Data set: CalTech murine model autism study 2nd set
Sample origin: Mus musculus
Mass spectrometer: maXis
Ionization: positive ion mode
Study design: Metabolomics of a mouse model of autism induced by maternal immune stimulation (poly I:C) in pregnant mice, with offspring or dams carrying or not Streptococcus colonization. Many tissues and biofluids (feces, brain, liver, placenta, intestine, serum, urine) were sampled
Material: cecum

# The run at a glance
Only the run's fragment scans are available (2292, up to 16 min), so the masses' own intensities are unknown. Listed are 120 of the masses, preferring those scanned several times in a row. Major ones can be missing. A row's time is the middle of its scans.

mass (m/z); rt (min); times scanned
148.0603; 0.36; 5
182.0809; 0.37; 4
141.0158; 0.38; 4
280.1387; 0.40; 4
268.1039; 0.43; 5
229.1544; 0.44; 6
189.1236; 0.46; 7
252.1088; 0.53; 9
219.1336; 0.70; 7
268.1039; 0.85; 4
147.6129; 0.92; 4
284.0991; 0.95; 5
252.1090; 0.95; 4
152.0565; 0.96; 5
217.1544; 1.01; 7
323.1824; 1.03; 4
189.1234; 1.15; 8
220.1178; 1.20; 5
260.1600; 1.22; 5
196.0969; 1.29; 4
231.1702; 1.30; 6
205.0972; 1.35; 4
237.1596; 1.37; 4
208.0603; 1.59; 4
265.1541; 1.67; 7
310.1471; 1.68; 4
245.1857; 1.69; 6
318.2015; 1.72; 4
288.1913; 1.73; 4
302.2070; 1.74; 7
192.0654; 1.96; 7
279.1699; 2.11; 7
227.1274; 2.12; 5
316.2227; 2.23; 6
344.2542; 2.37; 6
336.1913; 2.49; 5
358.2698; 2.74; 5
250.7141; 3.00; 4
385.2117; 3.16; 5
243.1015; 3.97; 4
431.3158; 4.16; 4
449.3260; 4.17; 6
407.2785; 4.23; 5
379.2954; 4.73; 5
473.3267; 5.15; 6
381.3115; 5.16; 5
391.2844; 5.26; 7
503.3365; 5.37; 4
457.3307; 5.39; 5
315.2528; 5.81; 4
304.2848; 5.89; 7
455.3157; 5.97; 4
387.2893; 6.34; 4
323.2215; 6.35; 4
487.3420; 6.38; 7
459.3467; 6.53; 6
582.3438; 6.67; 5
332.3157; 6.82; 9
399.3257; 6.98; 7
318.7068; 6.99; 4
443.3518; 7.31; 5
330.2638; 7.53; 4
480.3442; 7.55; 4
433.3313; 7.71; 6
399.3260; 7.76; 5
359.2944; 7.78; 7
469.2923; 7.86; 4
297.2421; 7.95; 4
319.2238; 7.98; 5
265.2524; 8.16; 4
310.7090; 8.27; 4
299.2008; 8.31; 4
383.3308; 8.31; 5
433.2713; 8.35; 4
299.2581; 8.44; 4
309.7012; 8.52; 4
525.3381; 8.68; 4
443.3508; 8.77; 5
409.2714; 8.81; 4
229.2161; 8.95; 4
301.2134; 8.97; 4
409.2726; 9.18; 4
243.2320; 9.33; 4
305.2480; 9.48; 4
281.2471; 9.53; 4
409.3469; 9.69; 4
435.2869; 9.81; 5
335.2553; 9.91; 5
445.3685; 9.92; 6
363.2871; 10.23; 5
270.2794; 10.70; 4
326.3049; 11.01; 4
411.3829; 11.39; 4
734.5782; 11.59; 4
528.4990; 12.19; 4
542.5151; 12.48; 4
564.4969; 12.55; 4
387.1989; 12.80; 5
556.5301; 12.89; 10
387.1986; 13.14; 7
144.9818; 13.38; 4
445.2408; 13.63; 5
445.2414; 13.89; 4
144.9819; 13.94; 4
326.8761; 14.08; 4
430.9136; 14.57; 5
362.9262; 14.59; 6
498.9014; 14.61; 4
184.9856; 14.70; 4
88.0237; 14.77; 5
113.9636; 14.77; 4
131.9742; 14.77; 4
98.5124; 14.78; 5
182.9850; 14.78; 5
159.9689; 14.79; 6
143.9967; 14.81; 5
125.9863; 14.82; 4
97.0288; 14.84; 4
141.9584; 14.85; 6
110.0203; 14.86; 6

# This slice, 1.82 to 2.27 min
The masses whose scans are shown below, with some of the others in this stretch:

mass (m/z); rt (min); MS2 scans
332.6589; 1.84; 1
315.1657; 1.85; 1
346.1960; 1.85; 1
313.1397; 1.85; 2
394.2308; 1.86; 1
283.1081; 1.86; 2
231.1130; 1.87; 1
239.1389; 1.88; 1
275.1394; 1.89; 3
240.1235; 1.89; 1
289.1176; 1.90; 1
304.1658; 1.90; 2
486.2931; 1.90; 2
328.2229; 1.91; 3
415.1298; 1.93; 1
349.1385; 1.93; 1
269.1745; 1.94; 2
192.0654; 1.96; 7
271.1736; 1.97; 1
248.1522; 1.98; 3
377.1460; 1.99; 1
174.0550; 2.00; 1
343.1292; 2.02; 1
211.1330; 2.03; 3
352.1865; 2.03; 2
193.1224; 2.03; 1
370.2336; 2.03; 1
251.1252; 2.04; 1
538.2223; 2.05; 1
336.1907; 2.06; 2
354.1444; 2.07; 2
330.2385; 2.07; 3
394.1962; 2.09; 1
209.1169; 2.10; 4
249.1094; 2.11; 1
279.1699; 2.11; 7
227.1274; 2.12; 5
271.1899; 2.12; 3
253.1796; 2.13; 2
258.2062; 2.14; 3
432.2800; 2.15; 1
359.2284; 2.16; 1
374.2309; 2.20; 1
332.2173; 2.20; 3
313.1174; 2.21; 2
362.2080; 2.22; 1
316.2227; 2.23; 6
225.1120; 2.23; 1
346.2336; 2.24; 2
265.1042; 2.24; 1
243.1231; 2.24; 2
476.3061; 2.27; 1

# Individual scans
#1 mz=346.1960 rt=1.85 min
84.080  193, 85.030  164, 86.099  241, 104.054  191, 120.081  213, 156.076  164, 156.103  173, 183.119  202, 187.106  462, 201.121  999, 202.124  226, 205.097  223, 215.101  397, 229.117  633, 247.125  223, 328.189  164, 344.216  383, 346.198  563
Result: By mass alone: 156.103 C8H14NO2+, 120.081 C8H10N+, 84.080 C5H10N+. Possible markers: 120.081 (phenylalanine immonium), 84.080 (lysine or pipecolate immonium). Formula: undetermined. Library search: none.

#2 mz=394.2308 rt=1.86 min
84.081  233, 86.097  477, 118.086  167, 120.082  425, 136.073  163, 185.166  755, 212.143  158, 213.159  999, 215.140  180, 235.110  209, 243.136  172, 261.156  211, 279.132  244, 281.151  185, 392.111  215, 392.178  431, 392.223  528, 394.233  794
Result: By mass alone: 120.082 C8H10N+, 118.086 C5H12NO2+, 86.097 C5H12N+, 84.081 C5H10N+. Possible markers: 120.082 (phenylalanine immonium), 86.097 (leucine or isoleucine immonium), 84.081 (lysine or pipecolate immonium). Formula: undetermined. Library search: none.

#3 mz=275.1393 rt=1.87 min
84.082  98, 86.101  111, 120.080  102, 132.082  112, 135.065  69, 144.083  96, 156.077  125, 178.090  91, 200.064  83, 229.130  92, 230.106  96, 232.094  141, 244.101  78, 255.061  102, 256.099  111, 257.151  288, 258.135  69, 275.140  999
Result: Best ion formula, uncertain: C15H19N2O3+.

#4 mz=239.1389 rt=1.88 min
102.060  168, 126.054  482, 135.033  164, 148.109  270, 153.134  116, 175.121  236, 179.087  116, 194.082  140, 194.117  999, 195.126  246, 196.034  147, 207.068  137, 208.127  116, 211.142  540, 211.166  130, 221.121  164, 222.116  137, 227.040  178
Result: Best ion formula, uncertain: C12H19N2O3+.

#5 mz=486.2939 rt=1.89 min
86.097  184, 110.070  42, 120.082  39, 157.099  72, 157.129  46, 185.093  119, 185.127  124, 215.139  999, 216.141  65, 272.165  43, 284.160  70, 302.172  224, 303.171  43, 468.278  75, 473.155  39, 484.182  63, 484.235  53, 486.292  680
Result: Likely formula C22H39N5O7 ([M+H]+, ion C22H40N5O7+). Estimated probability 0.95. Likely class: Polypeptides.
Peaks: 86.097: C5H12N+; 110.070: C5H8N3+; 185.093: C8H13N2O3+; 215.139: C10H19N2O3+; 284.160: C13H22N3O4+; 302.172: C13H24N3O5+; 468.278: C22H38N5O6+ (loss of H2O); 486.292: C22H40N5O7+ (precursor)
Ranked candidates for C22H39N5O7 [M+H]+: 9% CC(C)CC(N)C(=O)NC(C)C(=O)NC(CO)C(=O)N1CCCC1C(=O)NC(C(=O)O)C(C)C (in silico); 3% CC(C)CC(NC(=O)C(C)N)C(=O)NC(CO)C(=O)N1CCCC1C(=O)NC(C(=O)O)C(C)C (in silico); 88% other

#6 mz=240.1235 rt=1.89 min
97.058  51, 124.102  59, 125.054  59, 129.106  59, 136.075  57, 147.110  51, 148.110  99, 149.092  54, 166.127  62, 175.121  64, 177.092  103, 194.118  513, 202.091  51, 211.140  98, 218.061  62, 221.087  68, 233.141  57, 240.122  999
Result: Likely formula C12H17NO4 ([M+H]+, ion C12H18NO4+).

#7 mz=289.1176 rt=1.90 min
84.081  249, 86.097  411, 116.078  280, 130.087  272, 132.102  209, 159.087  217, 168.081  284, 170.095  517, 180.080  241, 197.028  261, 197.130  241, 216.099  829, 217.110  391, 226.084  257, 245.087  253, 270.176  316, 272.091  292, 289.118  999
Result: Best ion formula, uncertain: C15H17N2O4+. This scan alone may not settle the call.

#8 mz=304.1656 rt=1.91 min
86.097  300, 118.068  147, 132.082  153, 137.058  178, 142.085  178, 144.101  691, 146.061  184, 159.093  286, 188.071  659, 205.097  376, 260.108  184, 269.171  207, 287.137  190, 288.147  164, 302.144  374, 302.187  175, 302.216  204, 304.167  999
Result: [M+H]+ of C16H21N3O3; probably Val-trp, CC(C)C(N)C(=O)NC(Cc1c[nH]c2ccccc12)C(=O)O or a near isomer.

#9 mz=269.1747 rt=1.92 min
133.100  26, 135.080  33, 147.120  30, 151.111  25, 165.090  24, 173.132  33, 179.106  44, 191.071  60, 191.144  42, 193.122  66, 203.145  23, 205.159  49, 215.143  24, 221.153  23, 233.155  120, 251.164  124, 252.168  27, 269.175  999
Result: Composition C15H25O4+; not identified further. Estimated probability 1.00.
Peaks: 135.080: C9H11O+; 151.111: C10H15O+; 165.090: C10H13O2+; 173.132: C13H17+; 179.106: C11H15O2+ (loss of C4H10O2); 191.144: C13H19O+ (loss of C2H6O3); 193.122: C12H17O2+ (loss of C3H8O2); 203.145: C14H19O+; 205.159: C14H21O+ (loss of CH2O2 + H2O); 215.143: C15H19O+ (loss of 3 H2O); 221.153: C14H21O2+ (loss of CH4O2); 233.155: C15H21O2+ (loss of 2 H2O); 251.164: C15H23O3+ (loss of H2O); 269.175: C15H25O4+ (precursor)

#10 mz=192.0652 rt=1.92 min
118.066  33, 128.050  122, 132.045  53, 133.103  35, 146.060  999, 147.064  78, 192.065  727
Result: [M+H]+ of C10H9NO3, probably (2-oxo-2,3-dihydro-1H-indol-3-yl)acetic acid, O=C(O)CC1C(O)=Nc2ccccc21. Estimated probability 0.86. Likely class: Indoles and derivatives.
Peaks: 128.050: C9H6N+ (loss of CH2O2 + H2O); 132.045: C8H6NO+ (*C1C(O)=Nc2ccccc21); 146.060: C9H8NO+ (loss of CH2O2); 192.065: C10H10NO3+ (precursor)
Ranked candidates for C10H9NO3 [M+H]+: 86% (2-oxo-2,3-dihydro-1H-indol-3-yl)acetic acid, O=C(O)CC1C(O)=Nc2ccccc21; 14% other

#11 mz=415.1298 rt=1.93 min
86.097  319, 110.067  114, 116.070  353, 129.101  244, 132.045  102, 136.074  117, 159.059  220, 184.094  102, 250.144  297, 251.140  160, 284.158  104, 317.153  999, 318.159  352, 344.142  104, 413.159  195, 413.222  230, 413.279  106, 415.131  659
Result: [M+H]+ of C14H27N2O8PS; best candidate, uncertain: CCC(=O)SCCNC(=O)CCNC(=O)C(O)C(C)(C)COP(=O)(O)O. Estimated probability 0.68. Likely class: Carboxylic acids and derivatives. This scan alone may not settle the call.
Peaks: 86.097: C5H12N+; 116.070: C5H10NO2+; 132.045: C8H6NO+; 159.059: C6H11N2OS+; 317.153: C14H25N2O4S+ (loss of H3PO4); 415.131: C14H28N2O8PS+ (precursor)
Ranked candidates for C14H27N2O8PS [M+H]+: 68% CCC(=O)SCCNC(=O)CCNC(=O)C(O)C(C)(C)COP(=O)(O)O; 32% other

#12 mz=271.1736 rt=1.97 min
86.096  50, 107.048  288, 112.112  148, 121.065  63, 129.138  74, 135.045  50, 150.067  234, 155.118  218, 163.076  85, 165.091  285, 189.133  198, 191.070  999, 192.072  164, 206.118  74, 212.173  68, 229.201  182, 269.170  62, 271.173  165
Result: By mass alone: 129.138 C7H17N2+, 112.112 C7H14N+, 86.096 C5H12N+. Formula: undetermined. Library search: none.

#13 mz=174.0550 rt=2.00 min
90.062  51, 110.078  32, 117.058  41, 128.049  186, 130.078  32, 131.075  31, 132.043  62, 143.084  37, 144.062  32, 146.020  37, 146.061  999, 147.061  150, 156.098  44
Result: Elutes with scan 10, and together they fit one molecule, C10H9NO3, as [M+H]+ there and [M+H-H2O]+ here. That would make the ion C10H8NO2+.
Peaks: 128.049: C9H6N+ (loss of CH2O2); 132.043: C8H6NO+ (loss of C2H2O); 146.061: C9H8NO+ (loss of CO)
Ranked candidates: 8% N-Phenylmaleimide, O=C1C=CC(=O)N1c1ccccc1 as [M+H]+; 5% (2-oxo-2,3-dihydro-1H-indol-3-yl)acetic acid, O=C(O)CC1C(O)=Nc2ccccc21 as [M+H-H2O]+; 87% other

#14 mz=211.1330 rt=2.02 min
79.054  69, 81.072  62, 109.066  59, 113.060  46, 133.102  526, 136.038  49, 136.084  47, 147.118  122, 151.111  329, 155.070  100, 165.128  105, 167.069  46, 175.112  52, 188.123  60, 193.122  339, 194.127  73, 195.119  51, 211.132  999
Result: C12H18O3, [M+H]+: Jasmonic acid or an isomer (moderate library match). CCC=CCC1C(=O)CCC1CC(=O)O. Class: Fatty Acyls.
Peaks: 79.054: C6H7+; 109.066: C7H9O+; 133.102: C10H13+ (loss of C2H6O3); 147.118: C11H15+ (loss of CH2O2 + H2O); 151.111: C10H15O+ (loss of C2H4O2); 155.070: C8H11O3+ (loss of C4H8); 165.128: C11H17O+ (loss of CH2O2); 175.112: C12H15O+ (loss of 2 H2O); 193.122: C12H17O2+ (loss of H2O); 211.132: C12H19O3+ (precursor)

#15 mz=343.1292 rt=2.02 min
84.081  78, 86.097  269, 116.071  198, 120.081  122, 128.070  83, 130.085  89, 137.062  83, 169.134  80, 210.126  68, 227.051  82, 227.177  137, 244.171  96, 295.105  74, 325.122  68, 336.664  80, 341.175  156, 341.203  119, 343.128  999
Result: By mass alone: 169.134 C9H17N2O+, 120.081 C8H10N+, 116.071 C5H10NO2+, 86.097 C5H12N+, 84.081 C5H10N+. Possible markers: 120.081 (phenylalanine immonium), 86.097 (leucine or isoleucine immonium), 84.081 (lysine or pipecolate immonium). Formula: undetermined. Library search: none.

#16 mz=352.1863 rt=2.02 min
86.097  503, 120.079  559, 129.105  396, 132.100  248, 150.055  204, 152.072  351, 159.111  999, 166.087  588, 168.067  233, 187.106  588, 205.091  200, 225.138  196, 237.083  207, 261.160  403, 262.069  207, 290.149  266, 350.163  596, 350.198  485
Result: By mass alone: 152.072 C8H10NO2+, 86.097 C5H12N+. Possible markers: 86.097 (leucine or isoleucine immonium). Formula: undetermined. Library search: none.

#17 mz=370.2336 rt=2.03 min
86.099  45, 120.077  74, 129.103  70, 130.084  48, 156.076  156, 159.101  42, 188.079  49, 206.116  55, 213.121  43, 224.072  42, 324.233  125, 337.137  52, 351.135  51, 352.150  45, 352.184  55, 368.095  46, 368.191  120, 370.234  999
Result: Best ion formula, uncertain: C18H32N3O5+. This scan alone may not settle the call.

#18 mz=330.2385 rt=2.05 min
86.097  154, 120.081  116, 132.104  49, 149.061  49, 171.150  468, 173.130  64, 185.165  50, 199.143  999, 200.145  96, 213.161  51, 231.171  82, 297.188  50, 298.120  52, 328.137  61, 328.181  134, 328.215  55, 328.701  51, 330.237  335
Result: Likely formula C16H31N3O4 ([M+H]+, ion C16H32N3O4+). Estimated probability 0.95.
Peaks: 86.097: C5H12N+; 120.081: C8H10N+; 171.150: C9H19N2O+; 173.130: C8H17N2O2+; 185.165: C10H21N2O+; 199.143: C10H19N2O2+; 213.161: C11H21N2O2+; 231.171: C11H23N2O3+ (loss of C5H9NO); 330.237: C16H32N3O4+ (precursor)
Ranked candidates for C16H31N3O4 [M+H]+: 16% Val-Val-Ile, CCC(C)C(NC(=O)C(NC(=O)C(N)C(C)C)C(C)C)C(=O)O; 12% Val-Val-Leu, CC(C)CC(NC(=O)C(NC(=O)C(N)C(C)C)C(C)C)C(=O)O; 72% other

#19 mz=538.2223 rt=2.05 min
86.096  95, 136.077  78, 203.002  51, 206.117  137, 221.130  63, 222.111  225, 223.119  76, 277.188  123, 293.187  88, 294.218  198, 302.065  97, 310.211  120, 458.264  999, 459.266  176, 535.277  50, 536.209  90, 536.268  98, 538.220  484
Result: Likely formula C25H35N3O8S ([M+H]+, ion C25H36N3O8S+). Estimated probability 0.82.
Peaks: 86.096: C5H12N+; 136.077: C8H10NO+; 203.002: C7H7O5S+; 206.117: C12H16NO2+; 221.130: C12H17N2O2+; 222.111: C12H16NO3+; 223.119: C9H19O6+; 294.218: C16H28N3O2+; 310.211: C16H28N3O3+; 458.264: C25H36N3O5+ (loss of SO3); 538.220: C25H36N3O8S+ (precursor)

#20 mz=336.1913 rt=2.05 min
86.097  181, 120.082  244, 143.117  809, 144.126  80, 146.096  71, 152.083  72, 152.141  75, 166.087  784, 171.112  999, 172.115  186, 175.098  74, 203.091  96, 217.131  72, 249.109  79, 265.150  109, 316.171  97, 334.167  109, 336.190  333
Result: Likely formula C17H25N3O4 ([M+H]+, ion C17H26N3O4+). Estimated probability 0.94.
Peaks: 86.097: C5H12N+; 120.082: C8H10N+; 143.117: C7H15N2O+; 146.096: C10H12N+; 166.087: C9H12NO2+; 171.112: C8H15N2O2+; 175.098: C8H15O4+; 336.190: C17H26N3O4+ (precursor)
Ranked candidates for C17H25N3O4 [M+H]+: 15% Gly-Leu-Phe, CC(C)CC(NC(=O)CN)C(=O)NC(Cc1ccccc1)C(=O)O; 7% Gly-Ile-Phe, CCC(C)C(NC(=O)CN)C(=O)NC(Cc1ccccc1)C(=O)O; 78% other

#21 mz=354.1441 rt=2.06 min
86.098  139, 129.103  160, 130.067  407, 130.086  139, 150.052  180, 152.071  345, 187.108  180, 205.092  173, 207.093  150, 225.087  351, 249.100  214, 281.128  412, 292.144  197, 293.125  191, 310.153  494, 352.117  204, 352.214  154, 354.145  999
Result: Likely formula C19H19N3O4 ([M+H]+, ion C19H20N3O4+). This scan alone may not settle the call. Estimated probability 0.80.
Peaks: 86.098: C5H12N+; 129.103: C6H13N2O+; 130.086: C6H12NO2+; 150.052: C3H8N3O4+; 152.071: C8H10NO2+; 207.093: C14H11N2+; 225.087: C10H13N2O4+; 281.128: C17H17N2O2+ (loss of C2H3NO2); 292.144: C18H18N3O+ (loss of CH2O3); 310.153: C18H20N3O2+ (loss of CO2); 354.145: C19H20N3O4+ (precursor)
Ranked candidates for C19H19N3O4 [M+H]+: 33% Cc1ncc(CO)c(C2NC(C(=O)O)Cc3c2[nH]c2ccccc32)c1O; 7% Cc1ncc(CO)c(C=NC(Cc2c[nH]c3ccccc23)C(=O)O)c1O; 60% other

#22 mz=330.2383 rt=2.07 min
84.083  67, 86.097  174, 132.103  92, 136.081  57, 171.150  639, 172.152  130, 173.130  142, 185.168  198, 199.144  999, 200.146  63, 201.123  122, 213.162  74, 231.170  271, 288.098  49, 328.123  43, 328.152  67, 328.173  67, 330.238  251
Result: Likely formula C16H31N3O4 ([M+H]+, ion C16H32N3O4+). This scan alone may not settle the call. Estimated probability 0.72.
Peaks: 86.097: C5H12N+; 171.150: C9H19N2O+; 199.144: C10H19N2O2+; 201.123: C9H17N2O3+; 231.170: C11H23N2O3+ (loss of C5H9NO); 330.238: C16H32N3O4+ (precursor)

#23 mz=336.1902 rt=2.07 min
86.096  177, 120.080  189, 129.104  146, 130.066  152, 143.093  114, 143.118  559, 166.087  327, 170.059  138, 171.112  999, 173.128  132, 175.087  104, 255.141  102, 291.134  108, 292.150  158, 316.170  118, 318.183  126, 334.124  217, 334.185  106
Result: Best ion formula, uncertain: C17H26N3O4+. This scan alone may not settle the call. Estimated probability 0.70.
Peaks: 86.096: C5H12N+; 120.080: C8H10N+; 130.066: C9H8N+; 143.118: C7H15N2O+; 166.087: C9H12NO2+; 170.059: C11H8NO+; 171.112: C8H15N2O2+; 173.128: C8H17N2O2+; 175.087: C10H11N2O+; 291.134: C15H19N2O4+ (loss of C2H7N); 318.183: C17H24N3O3+ (loss of H2O)
Ranked candidates for C17H25N3O4 [M+H]+: 13% Gly-Leu-Phe, CC(C)CC(NC(=O)CN)C(=O)NC(Cc1ccccc1)C(=O)O; 4% Gly-Ile-Phe, CCC(C)C(NC(=O)CN)C(=O)NC(Cc1ccccc1)C(=O)O; 83% other

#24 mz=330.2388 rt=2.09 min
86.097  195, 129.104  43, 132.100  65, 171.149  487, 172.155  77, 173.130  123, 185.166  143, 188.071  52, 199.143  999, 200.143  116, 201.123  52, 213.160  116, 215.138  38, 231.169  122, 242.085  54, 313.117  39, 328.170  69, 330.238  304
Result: Likely formula C16H31N3O4 ([M+H]+, ion C16H32N3O4+). Estimated probability 0.97.
Peaks: 86.097: C5H12N+; 171.149: C9H19N2O+; 185.166: C10H21N2O+; 199.143: C10H19N2O2+; 200.143: C14H18N+; 201.123: C9H17N2O3+; 213.160: C11H21N2O2+; 231.169: C11H23N2O3+ (loss of C5H9NO); 330.238: C16H32N3O4+ (precursor)
Ranked candidates for C16H31N3O4 [M+H]+: 16% Val-Val-Ile, CCC(C)C(NC(=O)C(NC(=O)C(N)C(C)C)C(C)C)C(=O)O; 12% Val-Val-Leu, CC(C)CC(NC(=O)C(NC(=O)C(N)C(C)C)C(C)C)C(=O)O; 72% other

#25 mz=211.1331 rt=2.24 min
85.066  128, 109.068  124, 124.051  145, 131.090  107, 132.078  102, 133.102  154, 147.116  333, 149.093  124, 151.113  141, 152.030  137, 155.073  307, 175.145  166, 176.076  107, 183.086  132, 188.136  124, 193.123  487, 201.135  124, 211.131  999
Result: Composition C12H19O3+; not identified further.

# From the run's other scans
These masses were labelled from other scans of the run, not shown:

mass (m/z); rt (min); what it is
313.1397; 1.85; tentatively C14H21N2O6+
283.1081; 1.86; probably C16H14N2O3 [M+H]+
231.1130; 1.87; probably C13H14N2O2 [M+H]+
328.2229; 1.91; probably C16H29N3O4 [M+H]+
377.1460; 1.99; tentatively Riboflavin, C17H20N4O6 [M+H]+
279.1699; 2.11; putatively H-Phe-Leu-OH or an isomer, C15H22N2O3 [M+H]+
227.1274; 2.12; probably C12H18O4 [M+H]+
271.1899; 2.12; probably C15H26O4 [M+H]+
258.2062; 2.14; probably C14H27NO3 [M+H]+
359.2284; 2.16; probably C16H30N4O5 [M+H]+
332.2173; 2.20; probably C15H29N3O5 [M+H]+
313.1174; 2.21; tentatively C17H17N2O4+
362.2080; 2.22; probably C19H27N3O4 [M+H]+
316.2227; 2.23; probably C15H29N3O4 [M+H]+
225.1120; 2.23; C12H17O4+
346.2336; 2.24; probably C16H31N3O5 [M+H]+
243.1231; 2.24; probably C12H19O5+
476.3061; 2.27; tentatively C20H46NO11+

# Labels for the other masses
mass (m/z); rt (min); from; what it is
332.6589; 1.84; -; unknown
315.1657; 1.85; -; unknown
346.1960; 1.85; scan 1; unknown
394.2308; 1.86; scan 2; unknown
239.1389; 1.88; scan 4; tentatively C12H19N2O3+
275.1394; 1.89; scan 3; tentatively C15H19N2O3+
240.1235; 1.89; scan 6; probably C12H17NO4 [M+H]+
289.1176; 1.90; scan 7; tentatively C15H17N2O4+
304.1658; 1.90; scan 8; likely Val-trp or an isomer, C16H21N3O3 [M+H]+
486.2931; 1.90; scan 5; probably C22H39N5O7 [M+H]+
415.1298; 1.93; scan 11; tentatively CCC(=O)SCCNC(=O)CCNC(=O)C(O)C(C)(C)COP(=O)(O)O, C14H27N2O8PS [M+H]+
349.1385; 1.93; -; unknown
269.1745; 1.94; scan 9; C15H25O4+
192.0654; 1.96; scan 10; likely (2-oxo-2,3-dihydro-1H-indol-3-yl)acetic acid, C10H9NO3 [M+H]+
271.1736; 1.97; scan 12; unknown
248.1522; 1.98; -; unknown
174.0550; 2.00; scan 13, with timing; probably [M+H-H2O]+ of the molecule that gives 192.0654 (likely (2-oxo-2,3-dihydro-1H-indol-3-yl)acetic acid)
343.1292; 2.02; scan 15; unknown
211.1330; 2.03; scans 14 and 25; tentatively Jasmonic acid or an isomer, C12H18O3 [M+H]+
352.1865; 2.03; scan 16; unknown
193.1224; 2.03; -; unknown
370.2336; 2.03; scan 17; tentatively C18H32N3O5+
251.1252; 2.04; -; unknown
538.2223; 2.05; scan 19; probably C25H35N3O8S [M+H]+
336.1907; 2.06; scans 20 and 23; probably C17H25N3O4 [M+H]+
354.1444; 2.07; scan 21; probably C19H19N3O4 [M+H]+
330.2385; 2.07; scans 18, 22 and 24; probably C16H31N3O4 [M+H]+
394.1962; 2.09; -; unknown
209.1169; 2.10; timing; probably [M+H-H2O]+ of the molecule that gives 227.1274 (C12H18O4)
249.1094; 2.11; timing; probably [M+Na]+ of the molecule that gives 227.1274 (C12H18O4)
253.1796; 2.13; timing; probably [M+H-H2O]+ of the molecule that gives 271.1899 (C15H26O4)
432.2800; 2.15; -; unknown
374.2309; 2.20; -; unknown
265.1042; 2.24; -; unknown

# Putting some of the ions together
- At 1.96 min, 2 masses probably come from one molecule, likely (2-oxo-2,3-dihydro-1H-indol-3-yl)acetic acid (C10H9NO3): 192.0654 [M+H]+ and 174.0550 [M+H-H2O]+.
- At 2.12 min, 3 masses probably come from one molecule, C12H18O4: 227.1274 [M+H]+, 249.1094 [M+Na]+ and 209.1169 [M+H-H2O]+.
- At 2.12 min, 2 masses probably come from one molecule, C15H26O4: 271.1899 [M+H]+ and 253.1796 [M+H-H2O]+.